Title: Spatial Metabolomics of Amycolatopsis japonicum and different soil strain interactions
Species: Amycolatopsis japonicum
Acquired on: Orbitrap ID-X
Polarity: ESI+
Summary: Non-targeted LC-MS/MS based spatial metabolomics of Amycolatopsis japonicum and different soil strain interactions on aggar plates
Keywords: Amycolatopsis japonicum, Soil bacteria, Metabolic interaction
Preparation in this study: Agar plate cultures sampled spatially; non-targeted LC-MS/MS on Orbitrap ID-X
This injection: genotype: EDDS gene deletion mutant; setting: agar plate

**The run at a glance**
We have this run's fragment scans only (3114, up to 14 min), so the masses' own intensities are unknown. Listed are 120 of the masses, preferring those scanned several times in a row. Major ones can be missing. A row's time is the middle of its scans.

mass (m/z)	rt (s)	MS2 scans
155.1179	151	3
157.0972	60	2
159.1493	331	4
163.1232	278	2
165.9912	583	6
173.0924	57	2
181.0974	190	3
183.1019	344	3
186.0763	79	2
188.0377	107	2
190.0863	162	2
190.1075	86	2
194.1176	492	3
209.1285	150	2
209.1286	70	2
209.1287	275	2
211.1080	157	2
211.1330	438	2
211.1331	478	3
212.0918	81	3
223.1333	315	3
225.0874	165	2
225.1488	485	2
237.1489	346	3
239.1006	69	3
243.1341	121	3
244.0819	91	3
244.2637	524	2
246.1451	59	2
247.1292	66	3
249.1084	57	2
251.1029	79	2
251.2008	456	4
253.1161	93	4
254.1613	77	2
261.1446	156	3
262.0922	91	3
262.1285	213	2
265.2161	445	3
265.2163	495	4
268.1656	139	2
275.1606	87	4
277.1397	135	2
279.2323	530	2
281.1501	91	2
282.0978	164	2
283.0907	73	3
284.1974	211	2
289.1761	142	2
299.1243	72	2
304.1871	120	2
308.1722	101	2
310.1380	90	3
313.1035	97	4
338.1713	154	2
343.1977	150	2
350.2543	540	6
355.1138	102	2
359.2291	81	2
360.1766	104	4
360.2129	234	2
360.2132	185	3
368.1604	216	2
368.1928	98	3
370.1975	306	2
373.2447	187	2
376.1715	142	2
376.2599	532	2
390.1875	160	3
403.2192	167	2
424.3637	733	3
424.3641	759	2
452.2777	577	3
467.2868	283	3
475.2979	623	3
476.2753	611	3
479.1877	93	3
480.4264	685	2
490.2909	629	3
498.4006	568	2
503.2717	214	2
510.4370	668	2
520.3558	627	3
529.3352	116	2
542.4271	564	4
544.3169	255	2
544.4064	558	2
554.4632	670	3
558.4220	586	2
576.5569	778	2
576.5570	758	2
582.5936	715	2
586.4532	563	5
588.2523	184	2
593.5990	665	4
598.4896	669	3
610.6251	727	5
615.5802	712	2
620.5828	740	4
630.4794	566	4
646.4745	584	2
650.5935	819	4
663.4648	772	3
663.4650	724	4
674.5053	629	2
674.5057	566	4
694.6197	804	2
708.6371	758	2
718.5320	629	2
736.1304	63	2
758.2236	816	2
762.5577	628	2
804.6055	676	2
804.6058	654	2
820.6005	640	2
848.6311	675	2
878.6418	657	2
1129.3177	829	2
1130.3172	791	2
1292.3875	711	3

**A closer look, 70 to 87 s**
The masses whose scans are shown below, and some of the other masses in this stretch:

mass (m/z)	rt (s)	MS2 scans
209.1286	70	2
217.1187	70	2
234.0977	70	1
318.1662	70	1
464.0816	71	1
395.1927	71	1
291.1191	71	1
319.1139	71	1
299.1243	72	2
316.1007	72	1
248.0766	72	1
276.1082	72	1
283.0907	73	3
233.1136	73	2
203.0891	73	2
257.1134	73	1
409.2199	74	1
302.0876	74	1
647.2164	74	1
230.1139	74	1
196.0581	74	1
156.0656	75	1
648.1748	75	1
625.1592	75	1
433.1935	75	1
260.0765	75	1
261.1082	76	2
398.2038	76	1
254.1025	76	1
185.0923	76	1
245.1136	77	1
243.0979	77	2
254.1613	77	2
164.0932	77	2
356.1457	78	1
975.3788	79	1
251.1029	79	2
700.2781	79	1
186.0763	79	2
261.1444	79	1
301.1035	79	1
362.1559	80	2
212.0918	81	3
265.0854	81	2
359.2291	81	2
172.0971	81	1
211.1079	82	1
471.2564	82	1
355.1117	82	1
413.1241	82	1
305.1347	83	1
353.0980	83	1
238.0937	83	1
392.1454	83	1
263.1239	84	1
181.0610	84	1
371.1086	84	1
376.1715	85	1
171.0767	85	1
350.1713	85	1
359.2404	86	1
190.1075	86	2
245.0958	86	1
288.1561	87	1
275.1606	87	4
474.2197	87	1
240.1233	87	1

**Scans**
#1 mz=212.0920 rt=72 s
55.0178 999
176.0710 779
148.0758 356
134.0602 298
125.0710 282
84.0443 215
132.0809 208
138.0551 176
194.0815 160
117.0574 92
Composition C10H14NO4+; not identified further.
Annotated peaks:
  m/z 194.0815 C10H12NO3+ loss of H2O
  m/z 176.0710 C10H10NO2+ loss of 2 H2O
  m/z 148.0758 C9H10NO+ loss of CH2O2 + H2O
  m/z 138.0551 C7H8NO2+ loss of C3H6O2
  m/z 134.0602 C8H8NO+ loss of C2H6O3
  m/z 132.0809 C9H10N+ loss of CH4O4
  m/z 84.0443 C4H6NO+
  m/z 55.0178 C3H3O+

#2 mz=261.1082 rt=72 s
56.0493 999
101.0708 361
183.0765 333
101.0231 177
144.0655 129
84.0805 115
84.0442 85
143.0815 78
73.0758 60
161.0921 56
C10H17N2O6+; most likely C10H16N2O6 as [M+H]+. No structure assigned. Class: Carboxylic acids and derivatives.
Annotated peaks:
  m/z 183.0765 C8H11N2O3+ loss of C2H6O3
  m/z 161.0921 C6H13N2O3+
  m/z 144.0655 C6H10NO3+
  m/z 143.0815 C6H11N2O2+
  m/z 101.0708 C4H9N2O+
  m/z 101.0231 C4H5O3+
  m/z 84.0805 C5H10N+
  m/z 84.0442 C4H6NO+
  m/z 73.0758 C3H9N2+
  m/z 56.0493 C3H6N+

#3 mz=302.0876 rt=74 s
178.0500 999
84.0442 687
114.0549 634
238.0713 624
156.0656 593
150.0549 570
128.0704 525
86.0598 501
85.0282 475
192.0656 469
C12H16NO8+; most likely C12H15NO8 as [M+H]+. No structure assigned. Class: Carboxylic acids and derivatives.
Annotated peaks:
  m/z 238.0713 C11H12NO5+ loss of CH2O2 + H2O
  m/z 192.0656 C10H10NO3+
  m/z 178.0500 C9H8NO3+
  m/z 156.0656 C7H10NO3+
  m/z 150.0549 C8H8NO2+
  m/z 128.0704 C6H10NO2+
  m/z 114.0549 C5H8NO2+
  m/z 86.0598 C4H8NO+
  m/z 85.0282 C4H5O2+
  m/z 84.0442 C4H6NO+

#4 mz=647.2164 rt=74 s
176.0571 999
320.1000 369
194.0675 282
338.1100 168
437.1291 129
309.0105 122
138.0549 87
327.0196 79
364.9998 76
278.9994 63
Small ions: 138.0549 C7H8NO2+.

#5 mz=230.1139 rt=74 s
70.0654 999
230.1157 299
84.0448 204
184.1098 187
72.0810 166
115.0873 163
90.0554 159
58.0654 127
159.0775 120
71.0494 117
Composition C9H16N3O4+; not identified further. Class: Carboxylic acids and derivatives.
Annotated peaks:
  m/z 230.1157 precursor
  m/z 115.0873 C5H11N2O+
  m/z 90.0554 C3H8NO2+
  m/z 84.0448 C4H6NO+
  m/z 72.0810 C4H10N+
  m/z 71.0494 C4H7O+
  m/z 70.0654 C4H8N+
  m/z 58.0654 C3H8N+

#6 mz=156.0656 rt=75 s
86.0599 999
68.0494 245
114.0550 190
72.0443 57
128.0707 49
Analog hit: Alaremycin 2 | CC(=O)NC(C)C(=O)CCC(=O)O | [M+H-H2O]+ | delta -14.0157 | -CH2. 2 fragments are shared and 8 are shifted. That gives C7H10NO3+. The scaffold is a hypothesis.
Annotated peaks:
  m/z 128.0707 C6H10NO2+ loss of CO
  m/z 114.0550 C5H8NO2+ loss of C2H2O
  m/z 86.0599 C4H8NO+ loss of C3H2O2
  m/z 72.0443 C3H6NO+ loss of C4H4O2
  m/z 68.0494 C4H6N+ loss of C3H4O3

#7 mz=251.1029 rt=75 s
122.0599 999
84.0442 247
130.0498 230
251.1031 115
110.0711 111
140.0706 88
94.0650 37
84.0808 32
Composition C12H15N2O4+; not identified further. Class: Carboxylic acids and derivatives.
Annotated peaks:
  m/z 251.1031 precursor
  m/z 140.0706 C7H10NO2+
  m/z 130.0498 C5H8NO3+
  m/z 122.0599 C7H8NO+
  m/z 84.0442 C4H6NO+

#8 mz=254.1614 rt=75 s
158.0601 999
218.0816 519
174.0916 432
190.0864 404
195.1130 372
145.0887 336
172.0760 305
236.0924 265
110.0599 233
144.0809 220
Tentative composition C11H20N5O2+. A better scan would help confirm this.

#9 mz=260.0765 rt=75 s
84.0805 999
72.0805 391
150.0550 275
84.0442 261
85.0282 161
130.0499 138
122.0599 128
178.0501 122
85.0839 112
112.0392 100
Tentative composition C10H14NO7+. Class: Carboxylic acids and derivatives.
Annotated peaks:
  m/z 178.0501 C9H8NO3+
  m/z 150.0550 C8H8NO2+
  m/z 130.0499 C5H8NO3+
  m/z 122.0599 C7H8NO+
  m/z 112.0392 C5H6NO2+
  m/z 85.0282 C4H5O2+
  m/z 84.0805 C5H10N+
  m/z 84.0442 C4H6NO+
  m/z 72.0805 C4H10N+
Chance of each structure for C10H13NO7 [M+H]+:
  O=C(O)CCC(C(=O)O)n1c(O)cc(CO)c1O (in silico): 0.06
  2-(4-carboxy-2-oxopyrrolidin-1-yl)pentanedioic acid, O=C(O)CCC(C(=O)O)N1CC(C(=O)O)CC1=O: 0.04
  O=C(O)CCC(C(=O)O)N1C(=O)CCC1C(=O)O (in silico): 0.03
  none of these: 0.87

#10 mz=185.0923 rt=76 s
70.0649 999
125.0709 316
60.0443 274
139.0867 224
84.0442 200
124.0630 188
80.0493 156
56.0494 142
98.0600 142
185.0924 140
Composition C8H13N2O3+; not identified further.
Annotated peaks:
  m/z 185.0924 precursor
  m/z 139.0867 C7H11N2O+ loss of CH2O2
  m/z 125.0709 C6H9N2O+ loss of C2H4O2
  m/z 124.0630 C6H8N2O+•
  m/z 98.0600 C5H8NO+ loss of C3H5NO2
  m/z 84.0442 C4H6NO+
  m/z 80.0493 C5H6N+
  m/z 70.0649 C4H8N+
  m/z 60.0443 C2H6NO+
  m/z 56.0494 C3H6N+

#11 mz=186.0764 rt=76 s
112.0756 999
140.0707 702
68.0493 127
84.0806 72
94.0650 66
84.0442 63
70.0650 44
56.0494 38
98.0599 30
Composition C8H12NO4+; not identified further.
Annotated peaks:
  m/z 140.0707 C7H10NO2+ loss of CH2O2
  m/z 112.0756 C6H10NO+ loss of C2H2O3
  m/z 94.0650 C6H8N+ loss of C2H4O4
  m/z 84.0806 C5H10N+
  m/z 84.0442 C4H6NO+
  m/z 70.0650 C4H8N+
  m/z 68.0493 C4H6N+

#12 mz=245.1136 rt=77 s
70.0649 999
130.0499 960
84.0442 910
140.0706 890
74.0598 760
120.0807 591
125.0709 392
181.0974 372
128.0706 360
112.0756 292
Composition C10H17N2O5+; not identified further. Class: Carboxylic acids and derivatives.
Annotated peaks:
  m/z 181.0974 C9H13N2O2+ loss of CH2O2 + H2O
  m/z 140.0706 C7H10NO2+
  m/z 130.0499 C5H8NO3+
  m/z 128.0706 C6H10NO2+
  m/z 125.0709 C6H9N2O+
  m/z 120.0807 C8H10N+
  m/z 112.0756 C6H10NO+
  m/z 84.0442 C4H6NO+
  m/z 74.0598 C3H8NO+
  m/z 70.0649 C4H8N+

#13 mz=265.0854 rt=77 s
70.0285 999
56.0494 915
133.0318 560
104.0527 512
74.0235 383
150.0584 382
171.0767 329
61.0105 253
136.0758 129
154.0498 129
[M+H]+ of C9H16N2O5S; best candidate, uncertain: CSCCC(NC(=O)CC(N)C(=O)O)C(=O)O. Class: Peptidomimetics.
Annotated peaks:
  m/z 171.0767 C7H11N2O3+ loss of C2H6O2S
  m/z 154.0498 C7H8NO3+
  m/z 150.0584 C5H12NO2S+
  m/z 136.0758 C8H10NO+
  m/z 133.0318 C5H9O2S+
  m/z 104.0527 C4H10NS+
  m/z 74.0235 C2H4NO2+
  m/z 70.0285 C3H4NO+
  m/z 61.0105 C2H5S+
  m/z 56.0494 C3H6N+
Chance of each structure for C9H16N2O5S [M+H]+:
  CSCCC(NC(=O)CC(N)C(=O)O)C(=O)O: 0.69
  Asp-Met, CSCCC(NC(=O)C(N)CC(=O)O)C(=O)O: 0.04
  none of these: 0.27

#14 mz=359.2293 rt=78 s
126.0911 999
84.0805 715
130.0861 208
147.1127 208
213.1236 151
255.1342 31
C16H31N4O5+; most likely C16H30N4O5 as [M+H]+. No structure assigned.
Annotated peaks:
  m/z 213.1236 C10H17N2O3+
  m/z 147.1127 C6H15N2O2+
  m/z 130.0861 C6H12NO2+
  m/z 126.0911 C7H12NO+
  m/z 84.0805 C5H10N+
Chance of each structure for C16H30N4O5 [M+H]+:
  CC(=O)NCCCCC(NC(C)=O)C(=O)NCCCCC(N)C(=O)O (in silico): 0.15
  CC(=O)NCCCCC(NC(C)=O)C(=O)NC(CCCCN)C(=O)O (in silico): 0.07
  none of these: 0.78

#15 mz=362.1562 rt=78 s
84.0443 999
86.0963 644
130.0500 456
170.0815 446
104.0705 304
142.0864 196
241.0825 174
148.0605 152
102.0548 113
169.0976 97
C14H24N3O8+; most likely C14H23N3O8 as [M+H]+. No structure assigned. Class: Carboxylic acids and derivatives.
Annotated peaks:
  m/z 241.0825 C10H13N2O5+
  m/z 170.0815 C8H12NO3+
  m/z 169.0976 C8H13N2O2+
  m/z 148.0605 C5H10NO4+
  m/z 142.0864 C7H12NO2+
  m/z 130.0500 C5H8NO3+
  m/z 104.0705 C4H10NO2+
  m/z 102.0548 C4H8NO2+
  m/z 86.0963 C5H12N+
  m/z 84.0443 C4H6NO+

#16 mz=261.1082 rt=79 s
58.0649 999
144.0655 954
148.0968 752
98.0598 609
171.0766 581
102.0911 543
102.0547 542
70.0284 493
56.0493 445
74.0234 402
Composition C10H17N2O6+; not identified further.
Annotated peaks:
  m/z 171.0766 C7H11N2O3+ loss of C3H6O3
  m/z 148.0968 C6H14NO3+
  m/z 144.0655 C6H10NO3+
  m/z 102.0911 C5H12NO+
  m/z 102.0547 C4H8NO2+
  m/z 98.0598 C5H8NO+
  m/z 74.0234 C2H4NO2+
  m/z 70.0284 C3H4NO+
  m/z 58.0649 C3H8N+
  m/z 56.0493 C3H6N+

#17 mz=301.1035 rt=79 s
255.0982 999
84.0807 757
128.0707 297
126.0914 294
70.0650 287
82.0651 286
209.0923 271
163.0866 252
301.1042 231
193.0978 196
Composition C12H17N2O7+; not identified further. Class: Carboxylic acids and derivatives.
Annotated peaks:
  m/z 301.1042 precursor
  m/z 255.0982 C11H15N2O5+ loss of CH2O2
  m/z 209.0923 C10H13N2O3+ loss of C2H4O4
  m/z 193.0978 C10H13N2O2+
  m/z 163.0866 C9H11N2O+
  m/z 128.0707 C6H10NO2+
  m/z 126.0914 C7H12NO+
  m/z 84.0807 C5H10N+
  m/z 82.0651 C5H8N+
  m/z 70.0650 C4H8N+
Chance of each structure for C12H16N2O7 [M+H]+:
  O=C(O)CCC(NC(=O)C1=NC(C(=O)O)CCC1)C(=O)O (in silico): 0.19
  none of these: 0.81

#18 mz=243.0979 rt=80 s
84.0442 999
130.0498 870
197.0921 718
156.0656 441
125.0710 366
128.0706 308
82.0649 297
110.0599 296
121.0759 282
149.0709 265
Composition C10H15N2O5+; not identified further. Class: Carboxylic acids and derivatives.
Annotated peaks:
  m/z 197.0921 C9H13N2O3+ loss of CH2O2
  m/z 156.0656 C7H10NO3+ loss of C3H5NO2
  m/z 149.0709 C8H9N2O+ loss of C2H6O4
  m/z 130.0498 C5H8NO3+
  m/z 128.0706 C6H10NO2+
  m/z 125.0710 C6H9N2O+
  m/z 121.0759 C7H9N2+
  m/z 110.0599 C6H8NO+
  m/z 84.0442 C4H6NO+
  m/z 82.0649 C5H8N+

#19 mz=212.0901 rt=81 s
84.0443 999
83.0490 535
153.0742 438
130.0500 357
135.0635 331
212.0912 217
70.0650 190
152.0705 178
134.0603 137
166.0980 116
C8H15NNaO4+; most likely C8H15NO4 as [M+Na]+. No structure assigned. Another ion of the same compound would help confirm this.
Annotated peaks:
  m/z 212.0912 precursor
  m/z 152.0705 C8H10NO2+
  m/z 134.0603 C8H8NO+
  m/z 130.0500 C5H8NO3+ loss of C3H7NaO
  m/z 84.0443 C4H6NO+
  m/z 83.0490 C5H7O+
  m/z 70.0650 C4H8N+

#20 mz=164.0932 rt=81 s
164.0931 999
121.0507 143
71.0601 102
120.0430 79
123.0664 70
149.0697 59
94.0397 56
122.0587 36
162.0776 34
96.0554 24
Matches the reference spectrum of 6-dimethylaminopurine. Formula C7H9N5, ion [M+H]+, structure CN(C)c1ncnc2nc[nH]c12. (Imidazopyrimidines).
Annotated peaks:
  m/z 164.0931 precursor
  m/z 149.0697 C6H7N5+•
  m/z 123.0664 C5H7N4+ loss of C2H3N
  m/z 122.0587 C5H6N4+•
  m/z 121.0507 C5H5N4+ loss of C2H5N
  m/z 120.0430 C5H4N4+•
  m/z 96.0554 C4H6N3+ loss of C3H4N2
  m/z 94.0397 C4H4N3+ loss of C3H6N2
  m/z 71.0601 C3H7N2+ loss of C4H3N3

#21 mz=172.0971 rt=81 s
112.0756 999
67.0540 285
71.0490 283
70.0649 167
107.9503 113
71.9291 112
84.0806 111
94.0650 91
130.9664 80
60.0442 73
Composition C8H14NO3+; not identified further.
Annotated peaks:
  m/z 112.0756 C6H10NO+ loss of C2H4O2
  m/z 94.0650 C6H8N+ loss of C2H6O3
  m/z 84.0806 C5H10N+ loss of C3H4O3
  m/z 71.0490 C4H7O+
  m/z 70.0649 C4H8N+
  m/z 67.0540 C5H7+
  m/z 60.0442 C2H6NO+

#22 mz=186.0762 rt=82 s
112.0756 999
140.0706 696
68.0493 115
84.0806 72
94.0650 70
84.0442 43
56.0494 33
Composition C8H12NO4+; not identified further.
Annotated peaks:
  m/z 140.0706 C7H10NO2+ loss of CH2O2
  m/z 112.0756 C6H10NO+ loss of C2H2O3
  m/z 94.0650 C6H8N+ loss of C2H4O4
  m/z 84.0806 C5H10N+
  m/z 84.0442 C4H6NO+
  m/z 68.0493 C4H6N+

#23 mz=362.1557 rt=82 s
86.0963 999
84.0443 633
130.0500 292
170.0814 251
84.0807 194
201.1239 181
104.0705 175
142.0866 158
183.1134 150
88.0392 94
C14H24N3O8+; most likely C14H23N3O8 as [M+H]+. No structure assigned.
Annotated peaks:
  m/z 201.1239 C9H17N2O3+
  m/z 183.1134 C9H15N2O2+
  m/z 170.0814 C8H12NO3+
  m/z 142.0866 C7H12NO2+
  m/z 130.0500 C5H8NO3+
  m/z 104.0705 C4H10NO2+
  m/z 88.0392 C3H6NO2+
  m/z 86.0963 C5H12N+
  m/z 84.0807 C5H10N+
  m/z 84.0443 C4H6NO+

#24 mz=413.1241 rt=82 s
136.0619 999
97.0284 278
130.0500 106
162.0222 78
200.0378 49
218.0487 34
C15H21N6O6S+; most likely C15H20N6O6S as [M+H]+. No structure assigned. Class: 5'-deoxyribonucleosides.
Annotated peaks:
  m/z 200.0378 C8H10NO3S+
  m/z 162.0222 C5H8NO3S+
  m/z 136.0619 C5H6N5+
  m/z 130.0500 C5H8NO3+
  m/z 97.0284 C5H5O2+
Chance of each structure for C15H20N6O6S [M+H]+:
  CC(=O)NC(CSCC1OC(n2cnc3c(N)ncnc32)C(O)C1O)C(=O)O (in silico): 0.22
  none of these: 0.78

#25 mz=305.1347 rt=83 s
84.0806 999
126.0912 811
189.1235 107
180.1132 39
C12H21N2O7+; most likely C12H20N2O7 as [M+H]+. No structure assigned. Class: Carboxylic acids and derivatives.
Annotated peaks:
  m/z 189.1235 C8H17N2O3+
  m/z 126.0912 C7H12NO+
  m/z 84.0806 C5H10N+
Chance of each structure for C12H20N2O7 [M+H]+:
  CC(=O)NC(CCCCNC(CC(=O)O)C(=O)O)C(=O)O: 0.29
  none of these: 0.71

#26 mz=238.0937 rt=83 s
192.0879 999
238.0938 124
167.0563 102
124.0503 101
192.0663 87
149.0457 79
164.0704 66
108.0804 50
C9H12N5O3+; most likely C9H11N5O3 as [M+H]+. No structure assigned.
Annotated peaks:
  m/z 238.0938 precursor
  m/z 192.0879 C8H10N5O+ loss of CH2O2
  m/z 167.0563 C6H7N4O2+ loss of C3H5NO
  m/z 149.0457 C6H5N4O+ loss of C3H7NO2
  m/z 124.0503 C5H6N3O+
  m/z 108.0804 C7H10N+

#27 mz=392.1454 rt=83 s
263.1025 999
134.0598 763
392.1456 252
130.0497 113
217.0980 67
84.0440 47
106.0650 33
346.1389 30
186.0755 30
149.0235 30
Ion C18H22N3O7+; neutral C18H21N3O7, RDBE 10; structure open.
Annotated peaks:
  m/z 392.1456 precursor
  m/z 263.1025 C13H15N2O4+
  m/z 217.0980 C12H13N2O2+
  m/z 134.0598 C8H8NO+
  m/z 130.0497 C5H8NO3+
  m/z 84.0440 C4H6NO+

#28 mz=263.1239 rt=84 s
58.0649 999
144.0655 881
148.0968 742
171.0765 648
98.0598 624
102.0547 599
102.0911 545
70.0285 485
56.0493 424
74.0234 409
C10H19N2O6+; most likely C10H18N2O6 as [M+H]+. No structure assigned. Class: Peptidomimetics.
Annotated peaks:
  m/z 171.0765 C7H11N2O3+ loss of C3H8O3
  m/z 148.0968 C6H14NO3+
  m/z 144.0655 C6H10NO3+
  m/z 102.0911 C5H12NO+
  m/z 102.0547 C4H8NO2+
  m/z 98.0598 C5H8NO+
  m/z 74.0234 C2H4NO2+
  m/z 70.0285 C3H4NO+
  m/z 58.0649 C3H8N+
  m/z 56.0493 C3H6N+

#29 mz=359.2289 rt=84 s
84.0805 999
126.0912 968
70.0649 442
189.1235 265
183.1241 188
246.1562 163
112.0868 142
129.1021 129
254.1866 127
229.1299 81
C16H31N4O5+; most likely C16H30N4O5 as [M+H]+. No structure assigned.
Annotated peaks:
  m/z 254.1866 C13H24N3O2+
  m/z 229.1299 C9H17N4O3+
  m/z 189.1235 C8H17N2O3+
  m/z 183.1241 C8H15N4O+
  m/z 129.1021 C6H13N2O+
  m/z 126.0912 C7H12NO+
  m/z 112.0868 C5H10N3+
  m/z 84.0805 C5H10N+
  m/z 70.0649 C4H8N+

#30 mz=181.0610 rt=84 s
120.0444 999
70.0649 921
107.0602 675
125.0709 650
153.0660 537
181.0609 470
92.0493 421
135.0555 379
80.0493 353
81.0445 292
Composition C8H9N2O3+; not identified further.
Annotated peaks:
  m/z 181.0609 precursor
  m/z 153.0660 C7H9N2O2+ loss of CO
  m/z 135.0555 C7H7N2O+ loss of CH2O2
  m/z 125.0709 C6H9N2O+ loss of C2O2
  m/z 120.0444 C7H6NO+ loss of CH3NO2
  m/z 107.0602 C6H7N2+ loss of C2H2O3
  m/z 92.0493 C6H6N+ loss of C2H3NO3
  m/z 81.0445 C4H5N2+
  m/z 80.0493 C5H6N+

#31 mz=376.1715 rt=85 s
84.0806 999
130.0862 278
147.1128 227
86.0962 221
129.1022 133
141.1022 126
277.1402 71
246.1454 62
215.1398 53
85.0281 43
C15H26N3O8+; most likely C15H25N3O8 as [M+H]+. No structure assigned. Class: Carboxylic acids and derivatives.
Annotated peaks:
  m/z 277.1402 C11H21N2O6+ loss of C4H5NO2
  m/z 246.1454 C10H20N3O4+
  m/z 215.1398 C10H19N2O3+
  m/z 147.1128 C6H15N2O2+
  m/z 141.1022 C7H13N2O+
  m/z 130.0862 C6H12NO2+
  m/z 129.1022 C6H13N2O+
  m/z 86.0962 C5H12N+
  m/z 85.0281 C4H5O2+
  m/z 84.0806 C5H10N+

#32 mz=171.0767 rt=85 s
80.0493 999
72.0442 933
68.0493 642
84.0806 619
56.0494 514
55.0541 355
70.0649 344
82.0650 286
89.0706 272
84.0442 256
Composition C7H11N2O3+; not identified further.
Annotated peaks:
  m/z 89.0706 C3H9N2O+ loss of C4H2O2
  m/z 84.0806 C5H10N+ loss of C2HNO3
  m/z 84.0442 C4H6NO+ loss of C3H5NO2
  m/z 82.0650 C5H8N+ loss of C2H3NO3
  m/z 80.0493 C5H6N+ loss of C2H5NO3
  m/z 72.0442 C3H6NO+ loss of C4H5NO2
  m/z 70.0649 C4H8N+
  m/z 68.0493 C4H6N+
  m/z 56.0494 C3H6N+
  m/z 55.0541 C4H7+

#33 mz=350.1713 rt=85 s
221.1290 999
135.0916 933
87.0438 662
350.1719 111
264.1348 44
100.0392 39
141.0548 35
Tentative composition C17H24N3O5+. Another ion of the same compound would help confirm this.
Annotated peaks:
  m/z 350.1719 precursor
  m/z 264.1348 C13H18N3O3+ loss of C4H6O2
  m/z 221.1290 C12H17N2O2+
  m/z 135.0916 C8H11N2+
  m/z 87.0438 C4H7O2+

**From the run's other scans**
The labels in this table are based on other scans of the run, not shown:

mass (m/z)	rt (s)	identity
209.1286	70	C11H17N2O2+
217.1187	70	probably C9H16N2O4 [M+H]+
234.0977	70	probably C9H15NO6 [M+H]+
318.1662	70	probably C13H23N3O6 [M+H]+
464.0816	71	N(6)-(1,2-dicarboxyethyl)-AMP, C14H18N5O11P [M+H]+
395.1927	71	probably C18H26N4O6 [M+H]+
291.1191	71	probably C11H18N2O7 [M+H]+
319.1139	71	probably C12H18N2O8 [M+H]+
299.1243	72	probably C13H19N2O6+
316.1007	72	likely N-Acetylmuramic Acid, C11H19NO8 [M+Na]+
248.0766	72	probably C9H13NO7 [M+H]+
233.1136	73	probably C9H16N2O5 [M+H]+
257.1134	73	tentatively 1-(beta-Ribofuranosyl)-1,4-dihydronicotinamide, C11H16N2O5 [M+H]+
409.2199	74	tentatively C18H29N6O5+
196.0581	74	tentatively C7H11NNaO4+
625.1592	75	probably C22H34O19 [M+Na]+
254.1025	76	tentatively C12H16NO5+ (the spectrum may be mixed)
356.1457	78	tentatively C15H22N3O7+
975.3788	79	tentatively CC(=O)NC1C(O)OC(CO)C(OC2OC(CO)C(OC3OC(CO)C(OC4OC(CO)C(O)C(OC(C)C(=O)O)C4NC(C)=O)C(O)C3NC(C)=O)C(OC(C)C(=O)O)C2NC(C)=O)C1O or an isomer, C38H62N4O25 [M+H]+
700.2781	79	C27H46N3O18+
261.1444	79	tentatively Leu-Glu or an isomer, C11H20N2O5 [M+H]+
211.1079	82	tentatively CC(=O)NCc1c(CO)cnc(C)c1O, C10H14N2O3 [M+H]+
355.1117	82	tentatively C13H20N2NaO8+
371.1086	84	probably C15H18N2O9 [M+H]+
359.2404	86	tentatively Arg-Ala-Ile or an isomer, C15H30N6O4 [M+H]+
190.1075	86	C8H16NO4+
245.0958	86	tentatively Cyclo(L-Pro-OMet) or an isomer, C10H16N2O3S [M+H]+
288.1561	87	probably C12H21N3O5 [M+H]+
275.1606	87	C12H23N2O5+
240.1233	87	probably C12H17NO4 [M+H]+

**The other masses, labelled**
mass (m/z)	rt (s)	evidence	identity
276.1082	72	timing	probably [M+H-H2O]+ of the molecule that gives 316.1007 (likely N-Acetylmuramic Acid)
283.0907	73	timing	probably [M+Na]+ of the molecule that gives 261.1082 (C10H16N2O6)
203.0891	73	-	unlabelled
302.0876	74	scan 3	probably C12H15NO8 [M+H]+
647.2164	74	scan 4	unlabelled
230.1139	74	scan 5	C9H16N3O4+
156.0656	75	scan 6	C7H10NO3+
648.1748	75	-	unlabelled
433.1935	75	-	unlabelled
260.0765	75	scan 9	tentatively C10H14NO7+
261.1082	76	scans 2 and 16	probably C10H16N2O6 [M+H]+
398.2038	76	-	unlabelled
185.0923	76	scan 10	C8H13N2O3+
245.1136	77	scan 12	C10H17N2O5+
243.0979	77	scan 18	C10H15N2O5+
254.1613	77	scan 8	tentatively C11H20N5O2+
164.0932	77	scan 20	putatively 6-dimethylaminopurine, C7H9N5 [M+H]+
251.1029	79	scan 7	C12H15N2O4+
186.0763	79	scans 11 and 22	C8H12NO4+
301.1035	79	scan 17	C12H17N2O7+
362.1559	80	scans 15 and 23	probably C14H23N3O8 [M+H]+
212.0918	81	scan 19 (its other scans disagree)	probably C8H15NO4 [M+Na]+
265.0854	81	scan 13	tentatively CSCCC(NC(=O)CC(N)C(=O)O)C(=O)O, C9H16N2O5S [M+H]+
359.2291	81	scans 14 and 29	probably C16H30N4O5 [M+H]+
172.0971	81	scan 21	C8H14NO3+
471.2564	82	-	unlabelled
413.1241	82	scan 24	probably C15H20N6O6S [M+H]+
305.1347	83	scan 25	probably C12H20N2O7 [M+H]+
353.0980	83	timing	probably [M+H-H2O]+ of the molecule that gives 371.1086 (C15H18N2O9)
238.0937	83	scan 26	probably C9H11N5O3 [M+H]+
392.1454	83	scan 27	C18H22N3O7+
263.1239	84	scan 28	probably C10H18N2O6 [M+H]+
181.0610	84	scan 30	C8H9N2O3+
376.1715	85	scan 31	probably C15H25N3O8 [M+H]+
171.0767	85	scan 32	C7H11N2O3+
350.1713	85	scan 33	tentatively C17H24N3O5+
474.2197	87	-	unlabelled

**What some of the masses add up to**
- At 72 s, 2 masses probably come from one molecule, likely N-Acetylmuramic Acid (C11H19NO8): 316.1007 [M+Na]+ and 276.1082 [M+H-H2O]+.
- At 76 s, 2 masses probably come from one molecule, C10H16N2O6: 261.1082 [M+H]+ and 283.0907 [M+Na]+.
- At 84 s, 2 masses probably come from one molecule, C15H18N2O9: 371.1086 [M+H]+ and 353.0980 [M+H-H2O]+.